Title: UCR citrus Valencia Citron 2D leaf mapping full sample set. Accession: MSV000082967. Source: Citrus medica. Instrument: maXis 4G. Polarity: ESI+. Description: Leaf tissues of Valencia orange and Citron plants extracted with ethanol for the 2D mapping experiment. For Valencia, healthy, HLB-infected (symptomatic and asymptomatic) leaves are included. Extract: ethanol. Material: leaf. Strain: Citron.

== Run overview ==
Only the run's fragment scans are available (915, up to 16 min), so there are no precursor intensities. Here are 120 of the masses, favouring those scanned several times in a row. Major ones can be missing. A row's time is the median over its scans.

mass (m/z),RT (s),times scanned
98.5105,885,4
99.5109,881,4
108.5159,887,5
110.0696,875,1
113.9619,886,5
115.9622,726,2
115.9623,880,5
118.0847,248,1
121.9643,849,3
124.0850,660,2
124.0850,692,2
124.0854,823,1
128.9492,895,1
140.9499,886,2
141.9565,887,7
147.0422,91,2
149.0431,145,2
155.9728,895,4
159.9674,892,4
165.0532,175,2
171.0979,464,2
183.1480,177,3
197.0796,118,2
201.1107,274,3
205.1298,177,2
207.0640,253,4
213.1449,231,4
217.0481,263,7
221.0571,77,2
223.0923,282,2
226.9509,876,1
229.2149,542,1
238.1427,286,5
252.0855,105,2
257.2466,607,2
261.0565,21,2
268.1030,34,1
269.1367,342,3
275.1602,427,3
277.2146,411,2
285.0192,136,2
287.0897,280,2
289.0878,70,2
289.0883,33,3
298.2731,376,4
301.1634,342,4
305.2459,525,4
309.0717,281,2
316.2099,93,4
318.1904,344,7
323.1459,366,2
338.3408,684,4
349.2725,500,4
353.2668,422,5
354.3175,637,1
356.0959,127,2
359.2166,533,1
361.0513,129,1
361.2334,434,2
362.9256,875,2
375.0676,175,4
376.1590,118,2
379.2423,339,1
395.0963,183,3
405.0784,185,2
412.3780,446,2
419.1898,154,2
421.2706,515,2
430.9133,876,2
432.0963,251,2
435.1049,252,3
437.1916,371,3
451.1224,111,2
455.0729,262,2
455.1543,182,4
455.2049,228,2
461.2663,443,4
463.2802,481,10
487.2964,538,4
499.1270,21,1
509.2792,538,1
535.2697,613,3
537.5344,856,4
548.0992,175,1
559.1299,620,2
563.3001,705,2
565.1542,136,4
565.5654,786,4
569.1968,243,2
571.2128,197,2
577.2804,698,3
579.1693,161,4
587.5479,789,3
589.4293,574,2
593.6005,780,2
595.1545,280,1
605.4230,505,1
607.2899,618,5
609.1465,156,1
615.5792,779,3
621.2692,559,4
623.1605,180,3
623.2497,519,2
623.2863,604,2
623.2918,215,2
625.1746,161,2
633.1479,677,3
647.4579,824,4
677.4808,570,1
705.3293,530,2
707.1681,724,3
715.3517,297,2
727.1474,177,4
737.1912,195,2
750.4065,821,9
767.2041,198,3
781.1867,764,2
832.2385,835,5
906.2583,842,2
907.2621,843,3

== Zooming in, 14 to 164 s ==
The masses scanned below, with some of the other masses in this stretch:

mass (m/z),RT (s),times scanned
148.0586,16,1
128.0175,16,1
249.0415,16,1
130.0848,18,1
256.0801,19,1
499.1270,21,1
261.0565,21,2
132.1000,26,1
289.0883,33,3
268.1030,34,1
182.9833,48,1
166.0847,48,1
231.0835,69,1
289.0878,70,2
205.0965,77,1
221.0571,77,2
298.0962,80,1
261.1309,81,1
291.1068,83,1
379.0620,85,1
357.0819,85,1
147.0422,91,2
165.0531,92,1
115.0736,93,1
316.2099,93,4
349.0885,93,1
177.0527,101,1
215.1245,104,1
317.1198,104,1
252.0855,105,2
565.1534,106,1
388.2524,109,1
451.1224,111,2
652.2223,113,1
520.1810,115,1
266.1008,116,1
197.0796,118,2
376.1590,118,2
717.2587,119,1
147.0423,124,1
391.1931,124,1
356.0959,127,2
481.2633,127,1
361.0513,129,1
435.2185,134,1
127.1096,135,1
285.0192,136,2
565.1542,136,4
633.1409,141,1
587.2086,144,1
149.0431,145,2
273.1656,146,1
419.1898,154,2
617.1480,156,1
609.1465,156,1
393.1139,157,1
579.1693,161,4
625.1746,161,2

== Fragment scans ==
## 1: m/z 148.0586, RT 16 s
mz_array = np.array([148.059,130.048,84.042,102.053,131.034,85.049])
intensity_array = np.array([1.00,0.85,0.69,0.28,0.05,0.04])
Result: Neutral losses: H2O to 130.048, CH2O2 to 102.053, CH2O2 + H2O to 84.042.

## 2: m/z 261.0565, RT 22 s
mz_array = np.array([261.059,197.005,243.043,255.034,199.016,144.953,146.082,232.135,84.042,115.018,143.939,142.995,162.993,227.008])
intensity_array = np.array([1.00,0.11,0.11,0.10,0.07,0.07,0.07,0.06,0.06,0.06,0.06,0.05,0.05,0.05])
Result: Tentative composition C8H14NaO8+. A better scan would help confirm this.

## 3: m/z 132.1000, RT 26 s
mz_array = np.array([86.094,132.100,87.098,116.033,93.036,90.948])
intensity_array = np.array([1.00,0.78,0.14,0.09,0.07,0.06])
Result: Neutral losses: CH2O2 to 86.094.

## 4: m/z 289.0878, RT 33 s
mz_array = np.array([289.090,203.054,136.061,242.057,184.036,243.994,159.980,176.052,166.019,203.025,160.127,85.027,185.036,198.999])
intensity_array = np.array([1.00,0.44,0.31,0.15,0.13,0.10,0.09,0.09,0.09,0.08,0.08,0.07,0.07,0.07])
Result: Tentative composition C10H18NaO8+. A better scan would help confirm this.

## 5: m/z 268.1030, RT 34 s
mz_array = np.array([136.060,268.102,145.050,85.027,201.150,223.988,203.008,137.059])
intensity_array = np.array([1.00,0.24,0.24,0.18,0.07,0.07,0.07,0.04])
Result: [M+H]+ of C10H13N5O4; a weak lead is Adenosine, Nc1ncnc2c1ncn2C1OC(CO)C(O)C1O or something close to it. (p = 0.54).
Chance of each structure for C10H13N5O4 [M+H]+:
- 0.50 Adenosine, Nc1ncnc2c1ncn2C1OC(CO)C(O)C1O
- 0.50 something else
Annotated peaks:
- 268.102 C10H14N5O4+ precursor
- 85.027 C4H5O2+

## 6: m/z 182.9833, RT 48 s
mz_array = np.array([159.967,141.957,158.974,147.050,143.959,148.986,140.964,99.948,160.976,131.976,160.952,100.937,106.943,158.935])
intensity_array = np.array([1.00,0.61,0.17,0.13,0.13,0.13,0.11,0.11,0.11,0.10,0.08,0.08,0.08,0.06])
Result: Reads as inorganic or metal-containing ion. A better scan would help confirm this. (p = 0.76)

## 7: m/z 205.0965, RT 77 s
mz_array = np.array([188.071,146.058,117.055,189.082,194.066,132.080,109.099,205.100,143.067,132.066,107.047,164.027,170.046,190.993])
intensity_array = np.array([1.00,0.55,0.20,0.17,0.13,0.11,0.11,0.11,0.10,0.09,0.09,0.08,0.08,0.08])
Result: Ion formula C11H13N2O2+; adduct and structure open. A better scan would help confirm this.

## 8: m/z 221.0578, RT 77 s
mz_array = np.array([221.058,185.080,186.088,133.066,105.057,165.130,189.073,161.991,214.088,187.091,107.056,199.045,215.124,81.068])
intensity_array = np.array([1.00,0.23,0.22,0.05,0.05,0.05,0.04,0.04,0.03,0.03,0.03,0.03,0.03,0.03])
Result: Ion formula C10H10ClN4+; adduct and structure open. A better scan would help confirm this.

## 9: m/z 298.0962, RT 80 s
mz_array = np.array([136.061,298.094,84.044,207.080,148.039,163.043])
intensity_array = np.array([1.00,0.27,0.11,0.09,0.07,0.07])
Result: [M+H]+ of C11H15N5O3S; a weak lead is 5'-methylthioadenosine, CSCC1OC(n2cnc3c(N)ncnc32)C(O)C1O or something close to it. (p = 0.66).
Chance of each structure for C11H15N5O3S [M+H]+:
- 0.49 5'-methylthioadenosine, CSCC1OC(n2cnc3c(N)ncnc32)C(O)C1O
- 0.07 CSC1C(O)C(CO)OC1n1cnc2c(N)ncnc21
- 0.06 CSC1C(CO)OC(n2cnc3c(N)ncnc32)C1O
- 0.03 2-(6-aminopurin-9-yl)-5-(1-sulfanylethyl)oxolane-3,4-diol, CC(S)C1OC(n2cnc3c(N)ncnc32)C(O)C1O
- 0.35 something else
Annotated peaks:
- 298.094 C11H16N5O3S+ precursor
- 163.043 C6H11O3S+
- 148.039 C8H6NO2+
- 136.061 C5H6N5+
- 84.044 C4H6NO+

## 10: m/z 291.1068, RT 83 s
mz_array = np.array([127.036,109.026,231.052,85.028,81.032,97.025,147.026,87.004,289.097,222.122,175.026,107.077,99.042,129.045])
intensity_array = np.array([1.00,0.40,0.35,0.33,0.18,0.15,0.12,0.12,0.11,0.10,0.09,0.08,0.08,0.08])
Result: Tentative composition C12H19O8+. A better scan would help confirm this. Some main peaks are unassigned, so the spectrum may be mixed.

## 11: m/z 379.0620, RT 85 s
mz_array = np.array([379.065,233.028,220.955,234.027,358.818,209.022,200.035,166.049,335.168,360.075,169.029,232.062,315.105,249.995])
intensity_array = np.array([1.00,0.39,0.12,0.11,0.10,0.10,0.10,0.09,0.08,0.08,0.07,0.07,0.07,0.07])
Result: [M+Na]+ of C15H16O10; a weak lead is Coumaroyl + C6H9O8, O=C(C=Cc1ccc(O)cc1)OC(C(=O)O)C(O)C(O)C(O)C(=O)O or something close to it. A better scan would help confirm this. (p = 0.53).
Chance of each structure for C15H16O10 [M+Na]+:
- 0.25 Coumaroyl + C6H9O8, O=C(C=Cc1ccc(O)cc1)OC(C(=O)O)C(O)C(O)C(O)C(=O)O
- 0.75 something else
Annotated peaks:
- 379.065 C15H16NaO10+ precursor
- 233.028 C8H9O8+

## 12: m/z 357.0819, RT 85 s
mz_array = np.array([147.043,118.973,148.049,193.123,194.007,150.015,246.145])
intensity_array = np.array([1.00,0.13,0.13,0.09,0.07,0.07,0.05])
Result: Appears at about the same time as scan 11, and the two masses fit one molecule, C15H16O10, as [M+Na]+ there and [M+H]+ here. [M+H]+ of C15H16O10; a weak lead is Coumaroyl + C6H9O8, O=C(C=Cc1ccc(O)cc1)OC(C(=O)O)C(O)C(O)C(O)C(=O)O or something close to it. Another ion of the same compound would help confirm this. (p = 0.52).
Annotated peaks:
- 147.043 C9H7O2+

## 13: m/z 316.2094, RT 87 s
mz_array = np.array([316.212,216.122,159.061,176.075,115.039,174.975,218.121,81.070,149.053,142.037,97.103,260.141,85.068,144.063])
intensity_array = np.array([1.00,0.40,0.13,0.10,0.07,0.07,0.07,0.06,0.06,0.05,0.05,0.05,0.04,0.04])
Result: Tentative composition C16H30NO5+. A better scan would help confirm this.

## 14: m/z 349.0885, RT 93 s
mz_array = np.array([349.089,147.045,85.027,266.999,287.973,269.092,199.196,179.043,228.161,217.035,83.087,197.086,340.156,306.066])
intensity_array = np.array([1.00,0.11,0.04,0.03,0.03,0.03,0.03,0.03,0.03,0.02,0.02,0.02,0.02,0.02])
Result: Tentative composition C15H18NaO8+. A better scan would help confirm this.

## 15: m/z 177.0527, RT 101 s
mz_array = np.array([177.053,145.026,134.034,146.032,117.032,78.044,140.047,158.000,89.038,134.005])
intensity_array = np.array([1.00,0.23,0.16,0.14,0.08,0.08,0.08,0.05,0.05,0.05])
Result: Tentative composition C8H10NaO3+. Possibly formed in the source. (p = 0.60).
Annotated peaks:
- 177.053 C8H10NaO3+ precursor
- 145.026 C7H6NaO2+ loss of CH4O
- 117.032 C8H5O+
- 89.038 C7H5+

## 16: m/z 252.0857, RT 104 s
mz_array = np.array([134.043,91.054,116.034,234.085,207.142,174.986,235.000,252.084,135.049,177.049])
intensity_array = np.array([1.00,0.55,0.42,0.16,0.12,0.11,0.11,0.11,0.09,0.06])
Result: Ion formula C12H14NO5+; adduct and structure open. A better scan would help confirm this. Some main peaks are unassigned, so the spectrum may be mixed.

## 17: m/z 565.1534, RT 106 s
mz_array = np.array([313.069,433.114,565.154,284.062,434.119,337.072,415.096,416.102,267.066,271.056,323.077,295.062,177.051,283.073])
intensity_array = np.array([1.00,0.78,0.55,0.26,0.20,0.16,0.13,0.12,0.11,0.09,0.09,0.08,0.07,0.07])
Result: Ion C26H29O14+, likely [M+H]+ of C26H28O14; structure open. (p = 0.92).
Chance of each structure for C26H28O14 [M+H]+:
- 0.10 Isovitexin 2''-O-arabinoside, O=c1cc(-c2ccc(O)cc2)oc2cc(O)c(C3OC(CO)C(O)C(O)C3OC3OCC(O)C(O)C3O)c(O)c12
- 0.06 O=c1cc(-c2ccc(O)cc2)oc2c(C3OC(CO)C(O)C(O)C3OC3OCC(O)C(O)C3O)c(O)cc(O)c12
- 0.04 O=c1cc(-c2ccc(O)cc2)oc2c(C3OC(CO)C(O)C(O)C3OC3OC(CO)C(O)C3O)c(O)cc(O)c12
- 0.80 something else
Annotated peaks:
- 565.154 C26H29O14+ precursor
- 433.114 C21H21O10+
- 337.072 C19H13O6+
- 323.077 C15H15O8+
- 313.069 C17H13O6+
- 283.073 C20H11O2+
- 267.066 C16H11O4+

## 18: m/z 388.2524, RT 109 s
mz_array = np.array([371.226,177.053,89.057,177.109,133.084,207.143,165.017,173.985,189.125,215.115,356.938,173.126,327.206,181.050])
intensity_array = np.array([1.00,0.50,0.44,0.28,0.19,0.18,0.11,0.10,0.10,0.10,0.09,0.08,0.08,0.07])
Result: Ion formula C16H38NO9+; adduct and structure open. A better scan would help confirm this.

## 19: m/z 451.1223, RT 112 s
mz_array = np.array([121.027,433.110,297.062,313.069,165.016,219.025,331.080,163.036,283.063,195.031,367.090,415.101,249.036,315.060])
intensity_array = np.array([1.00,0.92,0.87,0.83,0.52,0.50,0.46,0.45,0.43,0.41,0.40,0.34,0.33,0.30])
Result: Ion formula C21H23O11+; adduct and structure open. A better scan would help confirm this.

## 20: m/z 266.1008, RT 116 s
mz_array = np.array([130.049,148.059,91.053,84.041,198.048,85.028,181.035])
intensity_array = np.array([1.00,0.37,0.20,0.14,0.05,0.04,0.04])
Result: Ion C13H16NO5+, likely [M+H]+ of C13H15NO5; structure open. A better scan would help confirm this. (p = 0.83).
Chance of each structure for C13H15NO5 [M+H]+:
- 0.31 N-Phenylacetylglutamic acid, O=C(O)CCC(NC(=O)Cc1ccccc1)C(=O)O
- 0.05 CC(C(=O)O)C(NC(=O)Cc1ccccc1)C(=O)O (in silico)
- 0.64 something else
Annotated peaks:
- 130.049 C5H8NO3+
- 91.053 C7H7+
- 85.028 C4H5O2+

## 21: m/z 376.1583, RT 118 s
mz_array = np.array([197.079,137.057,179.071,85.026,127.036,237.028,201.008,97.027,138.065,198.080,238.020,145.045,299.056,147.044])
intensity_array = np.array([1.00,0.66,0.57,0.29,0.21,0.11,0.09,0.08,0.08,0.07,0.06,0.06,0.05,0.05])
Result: Ion C16H26NO9+, likely [M+NH4]+ of C16H22O9; structure open. (p = 0.89).
Annotated peaks:
- 238.020 C6H8NO9+
- 197.079 C10H13O4+
- 179.071 C10H11O3+
- 147.044 C9H7O2+
- 97.027 C5H5O2+

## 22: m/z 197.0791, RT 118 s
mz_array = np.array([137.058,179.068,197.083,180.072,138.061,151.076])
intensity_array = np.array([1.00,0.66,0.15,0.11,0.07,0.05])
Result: Ion formula C10H13O4+; adduct and structure open. A better scan would help confirm this. Some main peaks are unassigned, so the spectrum may be mixed.

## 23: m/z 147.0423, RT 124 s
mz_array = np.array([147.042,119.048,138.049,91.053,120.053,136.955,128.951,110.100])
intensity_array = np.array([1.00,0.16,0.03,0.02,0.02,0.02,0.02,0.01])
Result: Tentative composition C7H8NaO2+. (p = 0.62).
Annotated peaks:
- 147.042 C7H8NaO2+ precursor
- 119.048 C6H8NaO+ loss of CO

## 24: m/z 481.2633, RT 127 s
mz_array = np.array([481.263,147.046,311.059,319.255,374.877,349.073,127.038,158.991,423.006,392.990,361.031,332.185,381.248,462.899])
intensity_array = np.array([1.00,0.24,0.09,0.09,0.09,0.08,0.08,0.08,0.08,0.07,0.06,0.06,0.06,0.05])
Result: Tentative composition C20H42NaO11+. Another ion of the same compound would help confirm this.

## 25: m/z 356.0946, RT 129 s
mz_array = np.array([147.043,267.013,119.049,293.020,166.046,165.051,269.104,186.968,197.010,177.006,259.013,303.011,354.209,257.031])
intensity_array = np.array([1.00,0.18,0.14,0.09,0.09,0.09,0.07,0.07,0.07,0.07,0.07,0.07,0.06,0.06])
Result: Ion C15H18NO9+, likely [M+NH4]+ of C15H14O9; structure open. A better scan would help confirm this. (p = 0.74).
Chance of each structure for C15H14O9 [M+NH4]+:
- 0.08 2-O-acetyl-trans-coutaric acid, CC(=O)OC(C(=O)O)C(OC(=O)C=Cc1ccc(O)cc1)C(=O)O
- 0.08 O=C(O)CC(C(=O)O)C(OC(=O)C=Cc1ccc(O)cc1)C(=O)O
- 0.04 O=C(O)CC(CC(=O)O)(OC(=O)C=Cc1ccc(O)cc1)C(=O)O (in silico)
- 0.80 something else
Annotated peaks:
- 267.013 C11H7O8+ loss of C4H11NO
- 147.043 C9H7O2+
- 119.049 C8H7O+

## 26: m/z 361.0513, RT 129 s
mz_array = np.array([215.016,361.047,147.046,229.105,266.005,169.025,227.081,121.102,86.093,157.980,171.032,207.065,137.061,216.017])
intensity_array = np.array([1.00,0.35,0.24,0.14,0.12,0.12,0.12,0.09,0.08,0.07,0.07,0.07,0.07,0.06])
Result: Comes out with scan 25, and together they fit one molecule, C15H14O9, as [M+NH4]+ there and [M+Na]+ here. The ion is then C15H14NaO9+.
Chance of each structure for C15H14O9 [M+Na]+:
- 0.07 2-O-acetyl-trans-coutaric acid, CC(=O)OC(C(=O)O)C(OC(=O)C=Cc1ccc(O)cc1)C(=O)O
- 0.05 O=C(O)CC(C(=O)O)C(OC(=O)C=Cc1ccc(O)cc1)C(=O)O
- 0.03 O=C(O)CC(CC(=O)O)(OC(=O)C=Cc1ccc(O)cc1)C(=O)O (in silico)
- 0.85 something else
Annotated peaks:
- 215.016 C6H8NaO7+
- 207.065 C11H11O4+
- 169.025 C9H6NaO2+

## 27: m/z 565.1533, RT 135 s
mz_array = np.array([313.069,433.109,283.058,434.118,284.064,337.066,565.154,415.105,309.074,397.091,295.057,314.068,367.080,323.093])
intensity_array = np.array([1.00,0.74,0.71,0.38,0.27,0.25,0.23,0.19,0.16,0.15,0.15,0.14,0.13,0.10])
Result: Ion C26H29O14+, likely [M+H]+ of C26H28O14; structure open. (p = 0.98). Likely class: Flavonoids.
Chance of each structure for C26H28O14 [M+H]+:
- 0.10 Isovitexin 2''-O-arabinoside, O=c1cc(-c2ccc(O)cc2)oc2cc(O)c(C3OC(CO)C(O)C(O)C3OC3OCC(O)C(O)C3O)c(O)c12
- 0.06 O=c1cc(-c2ccc(O)cc2)oc2c(C3OC(CO)C(O)C(O)C3OC3OCC(O)C(O)C3O)c(O)cc(O)c12
- 0.04 O=c1cc(-c2ccc(O)cc2)oc2c(C3OC(CO)C(O)C(O)C3OC3OC(CO)C(O)C3O)c(O)cc(O)c12
- 0.80 something else
Annotated peaks:
- 565.154 C26H29O14+ precursor
- 433.109 C21H21O10+
- 415.105 C14H23O14+
- 397.091 C21H17O8+
- 367.080 C20H15O7+
- 323.093 C19H15O5+
- 313.069 C17H13O6+
- 309.074 C18H13O5+
- 295.057 C17H11O5+
- 283.058 C16H11O5+

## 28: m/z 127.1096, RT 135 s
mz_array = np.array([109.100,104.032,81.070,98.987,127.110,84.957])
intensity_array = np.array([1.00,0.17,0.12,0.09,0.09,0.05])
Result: Neutral losses: H2O to 109.100.

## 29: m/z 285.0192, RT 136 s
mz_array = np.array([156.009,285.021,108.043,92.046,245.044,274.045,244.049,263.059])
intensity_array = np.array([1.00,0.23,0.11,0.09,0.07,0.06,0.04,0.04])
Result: Tentatively Sulfachloropyridazine, Nc1ccc(S(=O)(=O)Nc2ccc(Cl)nn2)cc1 (C10H9ClN4O2S, [M+H]+). (p = 0.62).
Chance of each structure for C10H9ClN4O2S [M+H]+:
- 0.62 Sulfachloropyridazine, Nc1ccc(S(=O)(=O)Nc2ccc(Cl)nn2)cc1
- 0.38 something else

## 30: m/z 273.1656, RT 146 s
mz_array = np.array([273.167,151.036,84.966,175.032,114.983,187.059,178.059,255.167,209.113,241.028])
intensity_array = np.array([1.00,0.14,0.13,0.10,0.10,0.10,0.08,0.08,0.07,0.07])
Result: Tentative composition C12H26NaO5+. Another ion of the same compound would help confirm this.

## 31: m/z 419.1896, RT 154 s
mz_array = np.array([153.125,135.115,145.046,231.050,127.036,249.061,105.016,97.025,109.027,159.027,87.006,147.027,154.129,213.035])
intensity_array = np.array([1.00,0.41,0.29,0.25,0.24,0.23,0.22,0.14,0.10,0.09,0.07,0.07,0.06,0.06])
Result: Tentative composition C19H31O10+. A better scan would help confirm this. Some main peaks are unassigned, so the spectrum may be mixed.

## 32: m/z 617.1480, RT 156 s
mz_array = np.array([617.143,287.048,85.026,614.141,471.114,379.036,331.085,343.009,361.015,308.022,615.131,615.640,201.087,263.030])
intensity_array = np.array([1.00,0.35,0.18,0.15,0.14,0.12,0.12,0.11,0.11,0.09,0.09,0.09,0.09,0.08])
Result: Ion C27H30NaO15+, likely [M+Na]+ of C27H30O15; structure open. (p = 0.91).
Chance of each structure for C27H30O15 [M+Na]+:
- 0.20 Veronicastroside, CC1OC(OC2C(Oc3cc(O)c4c(=O)cc(-c5ccc(O)c(O)c5)oc4c3)OC(CO)C(O)C2O)C(O)C(O)C1O
- 0.04 kaempferol-3-O-rutinoside, CC1OC(OCC2OC(Oc3c(-c4ccc(O)cc4)oc4cc(O)cc(O)c4c3=O)C(O)C(O)C2O)C(O)C(O)C1O
- 0.04 Kaempferol-7-O-neohesperidoside, CC1OC(OC2C(Oc3c(-c4ccc(O)cc4)oc4cc(O)cc(O)c4c3=O)OC(CO)C(O)C2O)C(O)C(O)C1O
- 0.72 something else
Annotated peaks:
- 617.143 C27H30NaO15+ precursor
- 471.114 C20H23O13+
- 361.015 C14H10NaO10+
- 331.085 C10H19O12+
- 263.030 C14H8NaO4+
- 201.087 C11H14NaO2+
- 85.026 C2H6NaO2+

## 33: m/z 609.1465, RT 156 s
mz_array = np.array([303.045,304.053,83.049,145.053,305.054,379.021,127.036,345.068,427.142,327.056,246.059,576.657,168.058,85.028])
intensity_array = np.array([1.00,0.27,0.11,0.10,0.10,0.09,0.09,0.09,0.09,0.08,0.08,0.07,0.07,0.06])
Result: Tentative composition C27H29O16+. (p = 0.79). Likely class: Flavonoids.
Annotated peaks:
- 345.068 C10H17O13+
- 327.056 C10H15O12+
- 85.028 C4H5O2+
- 83.049 C5H7O+

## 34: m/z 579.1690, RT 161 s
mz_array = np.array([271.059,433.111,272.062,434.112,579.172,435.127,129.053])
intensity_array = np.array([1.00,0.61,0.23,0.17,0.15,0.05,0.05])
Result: [M+H]+ of C27H30O14; a weak lead is Isorhoifolin, CC1OC(OCC2OC(Oc3cc(O)c4c(=O)cc(-c5ccc(O)cc5)oc4c3)C(O)C(O)C2O)C(O)C(O)C1O or something close to it. (p = 0.66).
Annotated peaks:
- 579.172 C27H31O14+ precursor
- 435.127 C21H23O10+
- 433.111 C21H21O10+
- 271.059 C15H11O5+

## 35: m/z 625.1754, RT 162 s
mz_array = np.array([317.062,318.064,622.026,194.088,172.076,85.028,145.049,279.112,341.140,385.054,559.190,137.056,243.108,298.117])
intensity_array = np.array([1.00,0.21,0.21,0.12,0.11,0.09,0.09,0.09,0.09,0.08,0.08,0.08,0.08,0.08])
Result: Ion formula C28H33O16+; adduct and structure open.

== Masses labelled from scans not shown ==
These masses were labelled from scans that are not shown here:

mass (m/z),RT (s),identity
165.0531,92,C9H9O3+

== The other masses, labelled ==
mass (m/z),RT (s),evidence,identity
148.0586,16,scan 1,unassigned
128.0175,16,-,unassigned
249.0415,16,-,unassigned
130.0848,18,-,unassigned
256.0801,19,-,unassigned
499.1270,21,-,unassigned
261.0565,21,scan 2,tentatively C8H14NaO8+
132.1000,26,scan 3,unassigned
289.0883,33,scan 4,tentatively C10H18NaO8+
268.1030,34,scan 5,"tentatively Adenosine or an isomer, C10H13N5O4 [M+H]+"
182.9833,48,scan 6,probably an inorganic or metal-containing ion
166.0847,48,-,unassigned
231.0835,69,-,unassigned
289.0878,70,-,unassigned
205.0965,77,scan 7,probably C11H13N2O2+
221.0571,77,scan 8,probably C10H10ClN4+
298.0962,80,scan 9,"tentatively 5'-methylthioadenosine or an isomer, C11H15N5O3S [M+H]+"
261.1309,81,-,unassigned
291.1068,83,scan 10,tentatively C12H19O8+ (the spectrum may be mixed)
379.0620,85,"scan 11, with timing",probably [M+Na]+ of the molecule that gives 357.0819 (tentatively Coumaroyl + C6H9O8 or an isomer)
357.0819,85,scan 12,"tentatively Coumaroyl + C6H9O8 or an isomer, C15H16O10 [M+H]+"
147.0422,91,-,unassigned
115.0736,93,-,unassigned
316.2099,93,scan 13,tentatively C16H30NO5+
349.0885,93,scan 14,tentatively C15H18NaO8+
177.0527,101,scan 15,tentatively C8H10NaO3+
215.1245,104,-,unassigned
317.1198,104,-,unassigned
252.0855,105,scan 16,probably C12H14NO5+ (the spectrum may be mixed)
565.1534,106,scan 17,probably C26H28O14 [M+H]+
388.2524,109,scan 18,probably C16H38NO9+
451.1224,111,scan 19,probably C21H23O11+
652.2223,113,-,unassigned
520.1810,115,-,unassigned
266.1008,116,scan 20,probably C13H15NO5 [M+H]+
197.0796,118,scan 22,probably C10H13O4+ (the spectrum may be mixed)
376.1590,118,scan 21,probably C16H22O9 [M+NH4]+
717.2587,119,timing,probably [2M+H]+ of the molecule that gives 376.1590 (C16H22O9)
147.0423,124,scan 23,tentatively C7H8NaO2+
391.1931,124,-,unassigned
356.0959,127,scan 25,probably C15H14O9 [M+NH4]+
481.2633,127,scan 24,tentatively C20H42NaO11+
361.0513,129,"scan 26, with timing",probably [M+Na]+ of the molecule that gives 356.0959 (C15H14O9)
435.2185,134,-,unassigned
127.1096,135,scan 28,unassigned
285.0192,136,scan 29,"tentatively Sulfachloropyridazine, C10H9ClN4O2S [M+H]+, often an added standard"
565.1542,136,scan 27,probably C26H28O14 [M+H]+
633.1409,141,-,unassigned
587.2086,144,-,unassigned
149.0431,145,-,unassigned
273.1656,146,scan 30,tentatively C12H26NaO5+
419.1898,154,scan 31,tentatively C19H31O10+ (the spectrum may be mixed)
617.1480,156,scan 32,probably C27H30O15 [M+Na]+
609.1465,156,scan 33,tentatively C27H29O16+
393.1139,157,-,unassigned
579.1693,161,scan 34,"tentatively Isorhoifolin or an isomer, C27H30O14 [M+H]+"
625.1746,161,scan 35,probably C28H33O16+

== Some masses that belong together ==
- At 85 s, 2 masses probably come from one molecule, tentatively Coumaroyl + C6H9O8 or an isomer (C15H16O10): 357.0819 [M+H]+ and 379.0620 [M+Na]+.
- At 118 s, 2 masses probably come from one molecule, C16H22O9: 376.1590 [M+NH4]+ and 717.2587 [2M+H]+.
- At 127 s, 2 masses probably come from one molecule, C15H14O9: 356.0959 [M+NH4]+ and 361.0513 [M+Na]+.